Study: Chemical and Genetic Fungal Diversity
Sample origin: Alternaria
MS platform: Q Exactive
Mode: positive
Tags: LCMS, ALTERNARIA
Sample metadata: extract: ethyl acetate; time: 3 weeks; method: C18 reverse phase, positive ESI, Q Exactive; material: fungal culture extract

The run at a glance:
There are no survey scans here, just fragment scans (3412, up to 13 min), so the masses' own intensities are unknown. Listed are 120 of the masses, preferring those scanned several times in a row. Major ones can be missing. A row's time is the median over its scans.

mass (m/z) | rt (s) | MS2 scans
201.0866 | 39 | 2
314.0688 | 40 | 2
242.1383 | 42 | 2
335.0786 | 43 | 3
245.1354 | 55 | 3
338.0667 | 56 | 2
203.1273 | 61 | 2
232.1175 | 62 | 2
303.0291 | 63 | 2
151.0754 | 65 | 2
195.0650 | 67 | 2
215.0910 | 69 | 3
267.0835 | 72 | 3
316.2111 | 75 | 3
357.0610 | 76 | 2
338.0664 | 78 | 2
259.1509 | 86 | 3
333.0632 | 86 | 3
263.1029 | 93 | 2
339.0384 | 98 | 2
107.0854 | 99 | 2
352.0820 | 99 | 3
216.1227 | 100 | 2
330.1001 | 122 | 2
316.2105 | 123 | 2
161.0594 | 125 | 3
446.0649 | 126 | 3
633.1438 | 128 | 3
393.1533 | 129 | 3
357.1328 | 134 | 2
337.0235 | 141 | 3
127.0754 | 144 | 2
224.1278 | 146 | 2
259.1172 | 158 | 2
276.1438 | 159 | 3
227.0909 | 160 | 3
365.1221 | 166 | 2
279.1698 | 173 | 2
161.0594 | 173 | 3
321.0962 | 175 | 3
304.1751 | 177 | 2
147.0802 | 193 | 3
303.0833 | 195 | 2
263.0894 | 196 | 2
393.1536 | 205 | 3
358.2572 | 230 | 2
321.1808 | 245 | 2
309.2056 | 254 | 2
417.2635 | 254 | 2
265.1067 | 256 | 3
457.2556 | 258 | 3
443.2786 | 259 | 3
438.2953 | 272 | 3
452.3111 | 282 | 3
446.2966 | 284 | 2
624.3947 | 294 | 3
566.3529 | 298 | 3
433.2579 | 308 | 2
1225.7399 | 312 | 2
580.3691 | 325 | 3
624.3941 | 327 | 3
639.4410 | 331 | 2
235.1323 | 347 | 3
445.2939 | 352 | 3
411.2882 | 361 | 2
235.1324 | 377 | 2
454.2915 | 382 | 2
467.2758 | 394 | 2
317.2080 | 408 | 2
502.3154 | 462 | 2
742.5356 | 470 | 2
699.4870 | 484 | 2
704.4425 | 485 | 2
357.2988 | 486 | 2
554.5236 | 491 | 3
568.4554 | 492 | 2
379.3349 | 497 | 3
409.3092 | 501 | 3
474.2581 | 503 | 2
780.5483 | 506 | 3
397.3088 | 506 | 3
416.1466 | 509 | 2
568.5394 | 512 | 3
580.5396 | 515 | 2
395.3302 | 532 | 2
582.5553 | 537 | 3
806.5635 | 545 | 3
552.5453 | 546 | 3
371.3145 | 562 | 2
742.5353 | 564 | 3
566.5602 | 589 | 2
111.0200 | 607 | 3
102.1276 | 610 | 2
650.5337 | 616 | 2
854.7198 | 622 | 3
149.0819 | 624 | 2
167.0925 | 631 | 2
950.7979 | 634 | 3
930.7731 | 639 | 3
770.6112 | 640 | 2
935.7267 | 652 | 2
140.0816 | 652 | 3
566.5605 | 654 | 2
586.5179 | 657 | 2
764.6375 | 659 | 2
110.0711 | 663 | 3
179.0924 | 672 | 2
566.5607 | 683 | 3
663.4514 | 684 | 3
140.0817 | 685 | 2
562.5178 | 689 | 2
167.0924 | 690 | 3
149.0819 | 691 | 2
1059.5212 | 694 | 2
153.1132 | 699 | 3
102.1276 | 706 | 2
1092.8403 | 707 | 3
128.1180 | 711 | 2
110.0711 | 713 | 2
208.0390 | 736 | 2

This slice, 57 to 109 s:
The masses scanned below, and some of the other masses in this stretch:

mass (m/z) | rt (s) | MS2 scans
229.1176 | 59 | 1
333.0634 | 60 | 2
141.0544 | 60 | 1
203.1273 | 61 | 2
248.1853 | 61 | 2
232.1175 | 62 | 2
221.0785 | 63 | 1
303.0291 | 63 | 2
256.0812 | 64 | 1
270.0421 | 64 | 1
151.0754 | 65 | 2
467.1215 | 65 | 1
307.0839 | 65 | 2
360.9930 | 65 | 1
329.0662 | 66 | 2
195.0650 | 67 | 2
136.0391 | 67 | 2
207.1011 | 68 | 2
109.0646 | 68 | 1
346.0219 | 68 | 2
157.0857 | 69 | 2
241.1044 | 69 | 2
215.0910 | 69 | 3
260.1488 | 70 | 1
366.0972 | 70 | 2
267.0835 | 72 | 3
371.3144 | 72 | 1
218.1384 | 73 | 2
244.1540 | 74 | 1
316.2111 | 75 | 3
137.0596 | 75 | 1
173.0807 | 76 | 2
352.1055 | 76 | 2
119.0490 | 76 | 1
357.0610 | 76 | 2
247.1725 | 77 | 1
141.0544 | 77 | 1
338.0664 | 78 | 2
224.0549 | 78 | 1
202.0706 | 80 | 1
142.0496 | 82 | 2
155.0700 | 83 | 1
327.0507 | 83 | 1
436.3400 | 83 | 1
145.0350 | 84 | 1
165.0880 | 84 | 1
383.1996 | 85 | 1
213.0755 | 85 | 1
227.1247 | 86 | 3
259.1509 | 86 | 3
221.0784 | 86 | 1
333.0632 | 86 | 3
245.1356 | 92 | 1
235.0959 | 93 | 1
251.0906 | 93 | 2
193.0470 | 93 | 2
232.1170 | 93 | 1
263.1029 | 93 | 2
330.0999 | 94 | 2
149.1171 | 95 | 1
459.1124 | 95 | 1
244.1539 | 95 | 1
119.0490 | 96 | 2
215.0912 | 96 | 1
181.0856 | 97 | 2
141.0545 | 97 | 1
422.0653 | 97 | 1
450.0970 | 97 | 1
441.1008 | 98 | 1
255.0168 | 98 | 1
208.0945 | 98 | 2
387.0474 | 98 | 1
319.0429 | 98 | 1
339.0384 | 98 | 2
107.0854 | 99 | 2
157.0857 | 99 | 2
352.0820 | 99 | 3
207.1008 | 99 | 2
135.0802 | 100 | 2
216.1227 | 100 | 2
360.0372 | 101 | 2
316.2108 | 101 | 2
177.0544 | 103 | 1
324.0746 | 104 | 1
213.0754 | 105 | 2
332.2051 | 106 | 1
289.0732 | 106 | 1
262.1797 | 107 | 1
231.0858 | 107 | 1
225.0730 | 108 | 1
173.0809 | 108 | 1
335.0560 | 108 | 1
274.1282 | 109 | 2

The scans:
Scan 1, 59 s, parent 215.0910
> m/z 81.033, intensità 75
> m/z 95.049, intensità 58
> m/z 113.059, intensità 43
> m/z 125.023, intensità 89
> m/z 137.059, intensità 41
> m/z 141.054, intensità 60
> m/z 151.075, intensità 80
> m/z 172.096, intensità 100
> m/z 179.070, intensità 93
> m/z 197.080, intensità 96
Neutral losses: H2O to 197.080, 2 H2O to 179.070, CH2O2 + H2O to 151.075. By mass alone: 141.054 C7H9O3+, 125.023 C6H5O3+, 113.059 C6H9O2+, 95.049 C6H7O+, 81.033 C5H5O+.

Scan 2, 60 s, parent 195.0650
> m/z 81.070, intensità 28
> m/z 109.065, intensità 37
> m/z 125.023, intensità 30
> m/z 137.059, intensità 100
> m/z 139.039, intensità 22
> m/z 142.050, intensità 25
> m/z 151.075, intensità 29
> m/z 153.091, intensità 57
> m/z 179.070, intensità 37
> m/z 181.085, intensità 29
Likely formula C10H10O4 ([M+H]+, ion C10H11O4+).
Assigned peaks: 151.075 = C9H11O2+ loss of CO2; 139.039 = C7H7O3+ loss of C3H4O; 137.059 = C8H9O2+ loss of C2H2O2; 125.023 = C6H5O3+ loss of C4H6O; 109.065 = C7H9O+ loss of C3H2O3; 81.070 = C6H9+

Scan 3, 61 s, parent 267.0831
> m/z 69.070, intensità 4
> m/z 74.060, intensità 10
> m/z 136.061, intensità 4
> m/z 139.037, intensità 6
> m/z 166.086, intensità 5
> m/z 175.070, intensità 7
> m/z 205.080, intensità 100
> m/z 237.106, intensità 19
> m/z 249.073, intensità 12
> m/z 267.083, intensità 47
Likely formula C11H16O6 ([M+Na]+, ion C11H16NaO6+). Much of the strong signal is not assigned to this ion.

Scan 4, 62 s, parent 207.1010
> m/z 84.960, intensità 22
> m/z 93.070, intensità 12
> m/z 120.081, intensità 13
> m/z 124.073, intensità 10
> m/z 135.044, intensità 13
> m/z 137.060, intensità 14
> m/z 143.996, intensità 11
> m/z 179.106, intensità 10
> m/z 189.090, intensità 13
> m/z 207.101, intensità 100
Neutral losses: H2O to 189.090, CO to 179.106. By mass alone: 137.060 C8H9O2+, 93.070 C7H9+.

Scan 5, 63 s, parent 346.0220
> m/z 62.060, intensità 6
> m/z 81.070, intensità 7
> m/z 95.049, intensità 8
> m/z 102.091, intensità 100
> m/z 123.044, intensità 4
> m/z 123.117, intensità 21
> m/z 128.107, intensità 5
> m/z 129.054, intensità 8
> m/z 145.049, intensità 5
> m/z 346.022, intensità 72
By mass alone: 129.054 C6H9O3+, 123.117 C9H15+, 102.091 C5H12NO+, 95.049 C6H7O+, 81.070 C6H9+, 62.060 C2H8NO+.

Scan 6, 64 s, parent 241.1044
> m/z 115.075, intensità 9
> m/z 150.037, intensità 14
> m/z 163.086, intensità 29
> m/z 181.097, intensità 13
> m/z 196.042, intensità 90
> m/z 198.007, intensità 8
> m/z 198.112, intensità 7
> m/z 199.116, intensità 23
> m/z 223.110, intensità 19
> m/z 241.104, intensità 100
The ion is C10H18NaO5+. A better scan would help confirm this. Much of the strong signal is not assigned to this ion.

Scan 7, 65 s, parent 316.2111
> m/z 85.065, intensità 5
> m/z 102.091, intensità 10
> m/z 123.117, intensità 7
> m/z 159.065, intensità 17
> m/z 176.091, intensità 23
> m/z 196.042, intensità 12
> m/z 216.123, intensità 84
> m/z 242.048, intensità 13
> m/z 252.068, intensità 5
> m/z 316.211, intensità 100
Tentatively COC(=O)CCC(=O)OCCN1C(C)(C)CC(O)CC1(C)C (C16H29NO5, [M+H]+).
Assigned peaks: 316.211 = C16H30NO5+ precursor; 216.123 = C10H18NO4+; 176.091 = C7H14NO4+; 159.065 = C7H11O4+; 123.117 = C9H15+; 102.091 = C5H12NO+; 85.065 = C5H9O+
Possible structures for C16H29NO5 [M+H]+ (probability): 0.63 COC(=O)CCC(=O)OCCN1C(C)(C)CC(O)CC1(C)C; 0.06 C=C(CC(=O)OC)OOCCN1C(C)(C)CC(O)CC1(C)C; 0.03 COC(=O)CCC(=O)OCCN1C(C)(C)CCC(O)C1(C)C; 0.28 something else

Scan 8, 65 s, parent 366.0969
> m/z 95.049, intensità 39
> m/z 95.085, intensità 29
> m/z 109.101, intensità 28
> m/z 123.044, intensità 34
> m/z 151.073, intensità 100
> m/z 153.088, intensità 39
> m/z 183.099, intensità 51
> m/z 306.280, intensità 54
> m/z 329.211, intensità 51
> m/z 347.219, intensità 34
By mass alone: 123.044 C7H7O2+, 109.101 C8H13+, 95.085 C7H11+, 95.049 C6H7O+.

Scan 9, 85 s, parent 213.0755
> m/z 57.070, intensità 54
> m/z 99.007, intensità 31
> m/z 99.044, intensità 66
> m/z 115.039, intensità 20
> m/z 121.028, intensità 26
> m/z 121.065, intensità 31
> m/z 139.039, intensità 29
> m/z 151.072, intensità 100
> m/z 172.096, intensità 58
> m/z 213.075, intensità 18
By mass alone: 139.039 C7H7O3+, 121.065 C8H9O+, 115.039 C5H7O3+, 99.044 C5H7O2+, 99.007 C4H3O3+, 57.070 C4H9+.

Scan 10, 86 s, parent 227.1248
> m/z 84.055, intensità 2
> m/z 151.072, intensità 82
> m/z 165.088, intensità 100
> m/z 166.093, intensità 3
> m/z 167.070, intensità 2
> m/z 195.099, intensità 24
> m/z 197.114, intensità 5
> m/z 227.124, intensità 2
Neutral losses: CH4O to 195.099. Tentative formulas, best first: C10H20NaO4+, score 0.12.

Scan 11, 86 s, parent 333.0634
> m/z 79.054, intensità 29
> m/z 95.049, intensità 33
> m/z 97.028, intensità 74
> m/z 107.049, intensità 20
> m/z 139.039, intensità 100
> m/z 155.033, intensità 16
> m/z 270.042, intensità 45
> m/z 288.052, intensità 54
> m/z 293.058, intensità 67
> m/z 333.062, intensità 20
Reads as calcium adduct ion (CaC15H17O6+).

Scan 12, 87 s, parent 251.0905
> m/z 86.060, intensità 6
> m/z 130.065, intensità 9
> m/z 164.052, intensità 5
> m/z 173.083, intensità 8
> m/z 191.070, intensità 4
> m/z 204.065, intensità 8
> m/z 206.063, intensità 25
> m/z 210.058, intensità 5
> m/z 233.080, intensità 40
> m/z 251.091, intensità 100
Likely formula C13H14O5 ([M+H]+, ion C13H15O5+).

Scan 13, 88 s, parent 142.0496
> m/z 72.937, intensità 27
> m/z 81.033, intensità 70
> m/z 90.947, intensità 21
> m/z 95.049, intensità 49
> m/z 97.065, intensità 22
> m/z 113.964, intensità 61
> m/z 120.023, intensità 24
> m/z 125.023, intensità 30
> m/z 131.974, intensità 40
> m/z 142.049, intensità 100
The ion is C6H8NO3+. A better scan would help confirm this.

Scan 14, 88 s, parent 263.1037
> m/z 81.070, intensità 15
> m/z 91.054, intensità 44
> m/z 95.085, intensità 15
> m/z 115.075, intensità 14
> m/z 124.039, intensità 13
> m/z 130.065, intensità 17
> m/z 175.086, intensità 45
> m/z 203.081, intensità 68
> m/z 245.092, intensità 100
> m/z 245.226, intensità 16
Ion formula probably C13H20KO3+. Another ion of the same compound would help confirm this.

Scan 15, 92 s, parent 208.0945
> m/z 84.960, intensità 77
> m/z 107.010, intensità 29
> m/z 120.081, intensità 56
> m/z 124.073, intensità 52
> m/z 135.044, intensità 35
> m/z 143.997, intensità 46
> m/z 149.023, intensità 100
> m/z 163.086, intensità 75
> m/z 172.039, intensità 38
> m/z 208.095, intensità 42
Ion formula probably C9H15NNaO3+. Another ion of the same compound would help confirm this.

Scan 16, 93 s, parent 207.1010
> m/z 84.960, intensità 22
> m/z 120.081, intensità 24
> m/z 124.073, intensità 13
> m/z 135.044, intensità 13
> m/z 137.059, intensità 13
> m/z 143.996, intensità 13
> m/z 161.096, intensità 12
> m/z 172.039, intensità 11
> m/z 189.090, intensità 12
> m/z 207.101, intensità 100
Neutral losses: H2O to 189.090, CH2O2 to 161.096.

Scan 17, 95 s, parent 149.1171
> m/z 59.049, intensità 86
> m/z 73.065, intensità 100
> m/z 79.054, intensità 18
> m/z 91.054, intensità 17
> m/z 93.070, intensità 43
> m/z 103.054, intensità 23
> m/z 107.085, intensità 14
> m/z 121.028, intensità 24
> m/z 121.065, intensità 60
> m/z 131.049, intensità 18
Likely formula C7H16O3 ([M+H]+, ion C7H17O3+).

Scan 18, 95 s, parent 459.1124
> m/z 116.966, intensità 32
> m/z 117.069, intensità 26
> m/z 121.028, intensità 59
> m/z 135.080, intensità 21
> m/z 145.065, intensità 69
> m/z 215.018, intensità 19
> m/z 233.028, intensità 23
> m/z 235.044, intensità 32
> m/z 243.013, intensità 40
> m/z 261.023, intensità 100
Reads as calcium adduct ion (CaC14H26N3O10Na+).

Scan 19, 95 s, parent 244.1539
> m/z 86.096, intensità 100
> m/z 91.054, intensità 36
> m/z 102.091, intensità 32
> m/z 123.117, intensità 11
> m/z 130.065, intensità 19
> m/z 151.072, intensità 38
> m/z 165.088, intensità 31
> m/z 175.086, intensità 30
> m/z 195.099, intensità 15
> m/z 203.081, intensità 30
Ion formula probably C12H22NO4+.
Assigned peaks: 123.117 = C9H15+; 91.054 = C7H7+

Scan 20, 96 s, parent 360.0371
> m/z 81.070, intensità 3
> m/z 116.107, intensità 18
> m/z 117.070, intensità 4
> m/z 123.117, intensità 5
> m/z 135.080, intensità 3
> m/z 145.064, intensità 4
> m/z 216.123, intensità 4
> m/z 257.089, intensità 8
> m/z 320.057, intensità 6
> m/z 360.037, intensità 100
By mass alone: 135.080 C9H11O+, 123.117 C9H15+, 117.070 C9H9+, 116.107 C6H14NO+, 81.070 C6H9+.

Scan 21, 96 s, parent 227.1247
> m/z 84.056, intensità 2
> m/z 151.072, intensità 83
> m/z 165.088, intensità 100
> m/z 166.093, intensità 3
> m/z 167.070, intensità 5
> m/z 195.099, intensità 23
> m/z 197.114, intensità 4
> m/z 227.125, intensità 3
Ion formula probably C8H15N6O2+. Another ion of the same compound would help confirm this.
Assigned peaks: 227.125 = C8H15N6O2+ precursor; 197.114 = C7H13N6O+ loss of CH2O; 195.099 = C7H11N6O+ loss of CH4O; 165.088 = C6H9N6+ loss of C2H6O2

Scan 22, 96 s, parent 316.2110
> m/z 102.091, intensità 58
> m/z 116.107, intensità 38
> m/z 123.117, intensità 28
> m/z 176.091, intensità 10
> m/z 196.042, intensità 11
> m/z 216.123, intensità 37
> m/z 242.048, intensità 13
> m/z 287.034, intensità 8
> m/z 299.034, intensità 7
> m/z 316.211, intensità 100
[M+H]+ of C16H29NO5; a weak lead is COC(=O)CCC(=O)OCCN1C(C)(C)CC(O)CC1(C)C or something close to it.
Assigned peaks: 316.211 = C16H30NO5+ precursor; 216.123 = C10H18NO4+; 176.091 = C7H14NO4+; 123.117 = C9H15+; 116.107 = C6H14NO+; 102.091 = C5H12NO+
Possible structures for C16H29NO5 [M+H]+ (probability): 0.16 COC(=O)CCC(=O)OCCN1C(C)(C)CC(O)CC1(C)C; 0.06 C=C(CC(=O)OC)OOCCN1C(C)(C)CC(O)CC1(C)C; 0.05 COC(=O)CCC(=O)OCCN1C(C)(C)CCC(O)C1(C)C; 0.03 COC(=O)CCC(=O)OC1CC(C)(C)N(CCO)C(C)(C)C1 (in silico); 0.70 something else

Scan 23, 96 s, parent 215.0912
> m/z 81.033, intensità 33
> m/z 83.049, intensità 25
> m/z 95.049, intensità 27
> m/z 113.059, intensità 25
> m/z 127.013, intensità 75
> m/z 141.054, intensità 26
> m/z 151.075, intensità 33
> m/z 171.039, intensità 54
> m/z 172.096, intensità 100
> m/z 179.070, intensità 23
Neutral losses: 2 H2O to 179.070, CH2O2 + H2O to 151.075, C5H8O4 to 83.049. By mass alone: 141.054 C7H9O3+, 113.059 C6H9O2+, 95.049 C6H7O+, 83.049 C5H7O+, 81.033 C5H5O+.

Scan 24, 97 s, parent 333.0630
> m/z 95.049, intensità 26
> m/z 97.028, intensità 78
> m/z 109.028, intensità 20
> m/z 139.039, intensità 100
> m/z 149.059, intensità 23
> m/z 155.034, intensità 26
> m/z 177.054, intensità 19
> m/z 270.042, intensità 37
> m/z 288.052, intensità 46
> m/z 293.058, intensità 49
Reads as calcium adduct ion (CaC15H17O6+).

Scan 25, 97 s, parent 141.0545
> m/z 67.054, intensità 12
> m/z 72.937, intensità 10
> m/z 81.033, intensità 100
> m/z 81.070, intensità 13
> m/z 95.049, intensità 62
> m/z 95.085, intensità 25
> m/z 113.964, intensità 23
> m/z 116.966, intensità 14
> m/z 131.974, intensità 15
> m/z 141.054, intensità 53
Likely formula C7H8O3 ([M+H]+, ion C7H9O3+).
Assigned peaks: 141.054 = C7H9O3+ precursor; 95.049 = C6H7O+ loss of CH2O2; 81.033 = C5H5O+ loss of C2H4O2; 67.054 = C5H7+ loss of C2H2O3
Possible structures for C7H8O3 [M+H]+ (probability): 0.12 3-(furan-2-yl)propanoic acid, O=C(O)CCc1ccco1; 0.88 something else

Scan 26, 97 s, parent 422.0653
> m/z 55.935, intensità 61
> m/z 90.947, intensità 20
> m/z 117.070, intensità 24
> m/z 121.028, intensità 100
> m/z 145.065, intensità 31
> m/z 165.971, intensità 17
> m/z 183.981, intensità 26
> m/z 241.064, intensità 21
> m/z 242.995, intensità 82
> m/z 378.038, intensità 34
By mass alone: 117.070 C9H9+.

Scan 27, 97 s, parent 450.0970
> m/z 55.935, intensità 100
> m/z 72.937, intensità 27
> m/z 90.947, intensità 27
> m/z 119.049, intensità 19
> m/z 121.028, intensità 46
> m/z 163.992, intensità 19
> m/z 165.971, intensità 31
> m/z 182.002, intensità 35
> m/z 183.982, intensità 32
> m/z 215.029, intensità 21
No confident match or formula.

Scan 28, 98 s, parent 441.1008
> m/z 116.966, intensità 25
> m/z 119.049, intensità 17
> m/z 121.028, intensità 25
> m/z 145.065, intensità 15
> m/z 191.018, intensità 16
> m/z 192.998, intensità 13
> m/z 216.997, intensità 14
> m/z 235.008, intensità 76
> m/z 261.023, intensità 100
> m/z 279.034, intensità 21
Likely metal adduct ion.

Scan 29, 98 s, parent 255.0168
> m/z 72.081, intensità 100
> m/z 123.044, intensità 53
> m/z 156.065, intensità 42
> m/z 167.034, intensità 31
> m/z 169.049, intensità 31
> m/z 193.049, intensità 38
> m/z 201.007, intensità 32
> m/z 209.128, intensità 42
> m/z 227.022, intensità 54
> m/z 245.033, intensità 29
Neutral losses: CO to 227.022. By mass alone: 123.044 C7H7O2+.

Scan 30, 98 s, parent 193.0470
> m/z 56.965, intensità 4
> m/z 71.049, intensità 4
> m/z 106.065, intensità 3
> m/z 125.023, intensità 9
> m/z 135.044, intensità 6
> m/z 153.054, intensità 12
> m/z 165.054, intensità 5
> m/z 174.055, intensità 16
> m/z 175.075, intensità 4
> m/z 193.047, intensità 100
The ion is C8H10NaO4+. Another ion of the same compound would help confirm this.

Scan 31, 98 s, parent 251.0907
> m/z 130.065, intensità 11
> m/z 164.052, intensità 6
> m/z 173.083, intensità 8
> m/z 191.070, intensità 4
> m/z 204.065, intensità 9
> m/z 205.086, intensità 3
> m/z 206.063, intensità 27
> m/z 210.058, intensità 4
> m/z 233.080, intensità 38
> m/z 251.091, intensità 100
Likely formula C13H14O5 ([M+H]+, ion C13H15O5+).

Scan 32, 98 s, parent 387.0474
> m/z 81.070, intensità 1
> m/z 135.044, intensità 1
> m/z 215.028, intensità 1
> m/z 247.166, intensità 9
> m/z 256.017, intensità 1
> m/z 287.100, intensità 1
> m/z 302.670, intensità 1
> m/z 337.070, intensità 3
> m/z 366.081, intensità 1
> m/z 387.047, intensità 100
By mass alone: 81.070 C6H9+.

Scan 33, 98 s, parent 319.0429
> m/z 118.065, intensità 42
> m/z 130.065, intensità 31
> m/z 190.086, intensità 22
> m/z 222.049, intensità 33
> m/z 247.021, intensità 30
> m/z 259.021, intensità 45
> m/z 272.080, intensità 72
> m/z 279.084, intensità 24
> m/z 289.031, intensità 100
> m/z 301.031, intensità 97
Likely formula C13H12O8 ([M+Na]+, ion C13H12NaO8+).

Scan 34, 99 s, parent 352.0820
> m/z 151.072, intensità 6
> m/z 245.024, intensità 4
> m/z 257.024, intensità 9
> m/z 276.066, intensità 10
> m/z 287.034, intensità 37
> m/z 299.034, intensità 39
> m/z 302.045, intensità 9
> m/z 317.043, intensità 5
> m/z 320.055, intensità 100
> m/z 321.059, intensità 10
Tentatively CC(=O)Nc1ccc(C(O)C(CO)NC(=O)C(Cl)Cl)cc1 (C13H16Cl2N2O4, [M+NH4]+). A better scan would help confirm this.
Assigned peaks: 320.055 = C12H16Cl2N3O3+ loss of CH4O; 302.045 = C12H14Cl2N3O2+; 299.034 = C13H13Cl2N2O2+ loss of 2 H2O + NH3; 287.034 = C12H13Cl2N2O2+; 276.066 = C11H16Cl2N3O+ loss of C2H4O3; 257.024 = C11H11Cl2N2O+; 245.024 = C10H11Cl2N2O+
Possible structures for C13H16Cl2N2O4 [M+NH4]+ (probability): 0.60 CC(=O)Nc1ccc(C(O)C(CO)NC(=O)C(Cl)Cl)cc1; 0.40 something else

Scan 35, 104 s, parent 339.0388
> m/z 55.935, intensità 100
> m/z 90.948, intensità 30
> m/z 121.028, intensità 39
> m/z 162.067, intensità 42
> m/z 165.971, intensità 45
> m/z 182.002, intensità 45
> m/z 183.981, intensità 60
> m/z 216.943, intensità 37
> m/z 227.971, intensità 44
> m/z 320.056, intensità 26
Reads as iron adduct ion (FeC13H17NO6+).

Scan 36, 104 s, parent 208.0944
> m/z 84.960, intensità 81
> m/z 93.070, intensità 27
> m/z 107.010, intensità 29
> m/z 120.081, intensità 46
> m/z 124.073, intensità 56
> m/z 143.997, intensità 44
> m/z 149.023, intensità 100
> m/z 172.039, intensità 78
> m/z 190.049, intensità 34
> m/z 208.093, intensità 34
Ion formula probably C9H15NNaO3+. Another ion of the same compound would help confirm this.

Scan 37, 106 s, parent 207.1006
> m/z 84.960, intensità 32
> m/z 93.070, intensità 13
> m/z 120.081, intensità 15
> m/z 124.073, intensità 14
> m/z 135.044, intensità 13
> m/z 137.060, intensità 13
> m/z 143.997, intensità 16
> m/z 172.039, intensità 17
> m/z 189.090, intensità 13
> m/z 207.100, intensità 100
Neutral losses: H2O to 189.090. By mass alone: 137.060 C8H9O2+, 93.070 C7H9+.

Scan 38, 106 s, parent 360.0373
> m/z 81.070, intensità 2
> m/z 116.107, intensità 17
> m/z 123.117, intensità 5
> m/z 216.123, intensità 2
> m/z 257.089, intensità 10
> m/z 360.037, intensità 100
By mass alone: 123.117 C9H15+, 116.107 C6H14NO+, 81.070 C6H9+. Tentative formulas, best first: C12H17ClNNaO6P+, score 0.09.

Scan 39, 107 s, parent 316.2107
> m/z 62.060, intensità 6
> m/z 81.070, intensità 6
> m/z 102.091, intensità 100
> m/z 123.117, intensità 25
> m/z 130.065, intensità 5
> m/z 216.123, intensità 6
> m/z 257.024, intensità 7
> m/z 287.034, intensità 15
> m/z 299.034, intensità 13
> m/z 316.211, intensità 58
[M+H]+ of C16H29NO5; a weak lead is COC(=O)CCC(=O)OCCN1C(C)(C)CC(O)CC1(C)C or something close to it.
Assigned peaks: 316.211 = C16H30NO5+ precursor; 216.123 = C10H18NO4+; 130.065 = C9H8N+; 123.117 = C9H15+; 102.091 = C5H12NO+; 81.070 = C6H9+; 62.060 = C2H8NO+
Possible structures for C16H29NO5 [M+H]+ (probability): 0.12 COC(=O)CCC(=O)OCCN1C(C)(C)CC(O)CC1(C)C; 0.03 C=C(CC(=O)OC)OOCCN1C(C)(C)CC(O)CC1(C)C; 0.85 something else

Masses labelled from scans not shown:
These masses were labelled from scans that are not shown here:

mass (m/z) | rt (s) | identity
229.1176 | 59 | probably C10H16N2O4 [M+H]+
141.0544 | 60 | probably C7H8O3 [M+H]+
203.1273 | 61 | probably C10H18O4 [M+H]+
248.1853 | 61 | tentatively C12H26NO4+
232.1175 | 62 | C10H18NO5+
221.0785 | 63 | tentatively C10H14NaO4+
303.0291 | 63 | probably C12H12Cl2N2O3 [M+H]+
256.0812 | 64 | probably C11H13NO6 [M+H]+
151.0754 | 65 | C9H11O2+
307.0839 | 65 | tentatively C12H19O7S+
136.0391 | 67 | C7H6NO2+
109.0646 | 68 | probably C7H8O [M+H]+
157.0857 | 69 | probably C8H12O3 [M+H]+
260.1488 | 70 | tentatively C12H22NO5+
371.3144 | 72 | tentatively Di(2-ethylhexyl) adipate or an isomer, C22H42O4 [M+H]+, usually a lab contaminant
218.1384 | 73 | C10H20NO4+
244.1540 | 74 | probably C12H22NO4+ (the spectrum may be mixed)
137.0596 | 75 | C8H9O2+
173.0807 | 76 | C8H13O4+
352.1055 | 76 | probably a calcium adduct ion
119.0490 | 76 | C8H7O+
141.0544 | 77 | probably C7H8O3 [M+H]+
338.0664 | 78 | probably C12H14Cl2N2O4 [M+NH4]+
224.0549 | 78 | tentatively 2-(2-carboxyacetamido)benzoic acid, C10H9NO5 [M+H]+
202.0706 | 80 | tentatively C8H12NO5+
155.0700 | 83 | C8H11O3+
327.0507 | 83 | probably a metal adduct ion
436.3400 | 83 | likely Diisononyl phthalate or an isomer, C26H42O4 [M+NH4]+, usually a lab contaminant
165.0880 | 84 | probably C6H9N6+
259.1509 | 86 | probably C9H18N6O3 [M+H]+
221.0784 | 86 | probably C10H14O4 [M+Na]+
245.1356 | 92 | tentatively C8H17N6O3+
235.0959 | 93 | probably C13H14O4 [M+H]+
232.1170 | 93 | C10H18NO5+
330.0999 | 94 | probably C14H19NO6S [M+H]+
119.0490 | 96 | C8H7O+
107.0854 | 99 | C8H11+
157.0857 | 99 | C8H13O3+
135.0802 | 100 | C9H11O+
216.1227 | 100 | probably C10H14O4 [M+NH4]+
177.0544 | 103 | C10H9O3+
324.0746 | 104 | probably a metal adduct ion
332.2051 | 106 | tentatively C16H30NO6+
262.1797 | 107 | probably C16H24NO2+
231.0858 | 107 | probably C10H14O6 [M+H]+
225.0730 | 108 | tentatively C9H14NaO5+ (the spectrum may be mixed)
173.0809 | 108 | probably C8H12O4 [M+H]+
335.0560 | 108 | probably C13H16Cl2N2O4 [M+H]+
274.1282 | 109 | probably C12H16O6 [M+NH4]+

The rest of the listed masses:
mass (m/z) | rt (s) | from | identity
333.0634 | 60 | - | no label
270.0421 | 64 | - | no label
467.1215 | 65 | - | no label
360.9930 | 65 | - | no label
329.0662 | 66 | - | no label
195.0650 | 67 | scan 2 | probably C10H10O4 [M+H]+
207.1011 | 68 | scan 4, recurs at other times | no label (perhaps background, or a peak's tail)
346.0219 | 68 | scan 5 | no label
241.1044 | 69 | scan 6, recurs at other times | probably C10H18NaO5+ (the spectrum may be mixed) (perhaps background, or a peak's tail)
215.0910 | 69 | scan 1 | no label
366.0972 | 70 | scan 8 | no label
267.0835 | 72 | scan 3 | probably C11H16O6 [M+Na]+ (the spectrum may be mixed)
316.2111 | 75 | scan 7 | tentatively COC(=O)CCC(=O)OCCN1C(C)(C)CC(O)CC1(C)C, C16H29NO5 [M+H]+, usually a lab contaminant
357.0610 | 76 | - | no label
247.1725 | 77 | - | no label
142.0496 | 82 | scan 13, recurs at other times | probably C6H8NO3+ (perhaps background, or a peak's tail)
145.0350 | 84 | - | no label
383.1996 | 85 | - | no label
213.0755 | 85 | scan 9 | no label
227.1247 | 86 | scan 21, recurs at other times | tentatively C8H15N6O2+ (perhaps background, or a peak's tail)
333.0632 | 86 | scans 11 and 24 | probably a calcium adduct ion
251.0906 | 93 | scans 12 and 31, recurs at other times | probably C13H14O5 [M+H]+ (perhaps background, or a peak's tail)
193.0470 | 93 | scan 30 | probably C8H10NaO4+
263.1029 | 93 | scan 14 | tentatively C13H20KO3+
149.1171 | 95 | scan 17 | probably C7H16O3 [M+H]+
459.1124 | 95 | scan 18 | probably a calcium adduct ion
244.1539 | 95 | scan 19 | tentatively C12H22NO4+
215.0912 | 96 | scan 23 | no label
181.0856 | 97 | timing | probably [M+H-H2O]+ of the molecule that gives 216.1227 (C10H14O4)
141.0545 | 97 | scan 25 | probably C7H8O3 [M+H]+
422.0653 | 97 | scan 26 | no label
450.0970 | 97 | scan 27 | no label
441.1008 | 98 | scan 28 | probably a metal adduct ion
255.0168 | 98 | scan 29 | no label
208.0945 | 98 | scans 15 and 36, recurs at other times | tentatively C9H15NNaO3+ (perhaps background, or a peak's tail)
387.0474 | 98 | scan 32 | no label
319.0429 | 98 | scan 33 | probably C13H12O8 [M+Na]+
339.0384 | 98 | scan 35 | probably an iron adduct ion
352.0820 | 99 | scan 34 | tentatively CC(=O)Nc1ccc(C(O)C(CO)NC(=O)C(Cl)Cl)cc1, C13H16Cl2N2O4 [M+NH4]+
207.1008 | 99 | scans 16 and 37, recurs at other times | no label (perhaps background, or a peak's tail)
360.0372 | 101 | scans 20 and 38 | no label
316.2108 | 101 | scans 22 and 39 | tentatively COC(=O)CCC(=O)OCCN1C(C)(C)CC(O)CC1(C)C or an isomer, C16H29NO5 [M+H]+, usually a lab contaminant
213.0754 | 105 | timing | probably [M+H-H2O]+ of the molecule that gives 231.0858 (C10H14O6)
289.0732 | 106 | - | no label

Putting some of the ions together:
- At 100 s, 2 masses probably come from one molecule, C10H14O4: 216.1227 [M+NH4]+ and 181.0856 [M+H-H2O]+.
- At 107 s, 2 masses probably come from one molecule, C10H14O6: 231.0858 [M+H]+ and 213.0754 [M+H-H2O]+.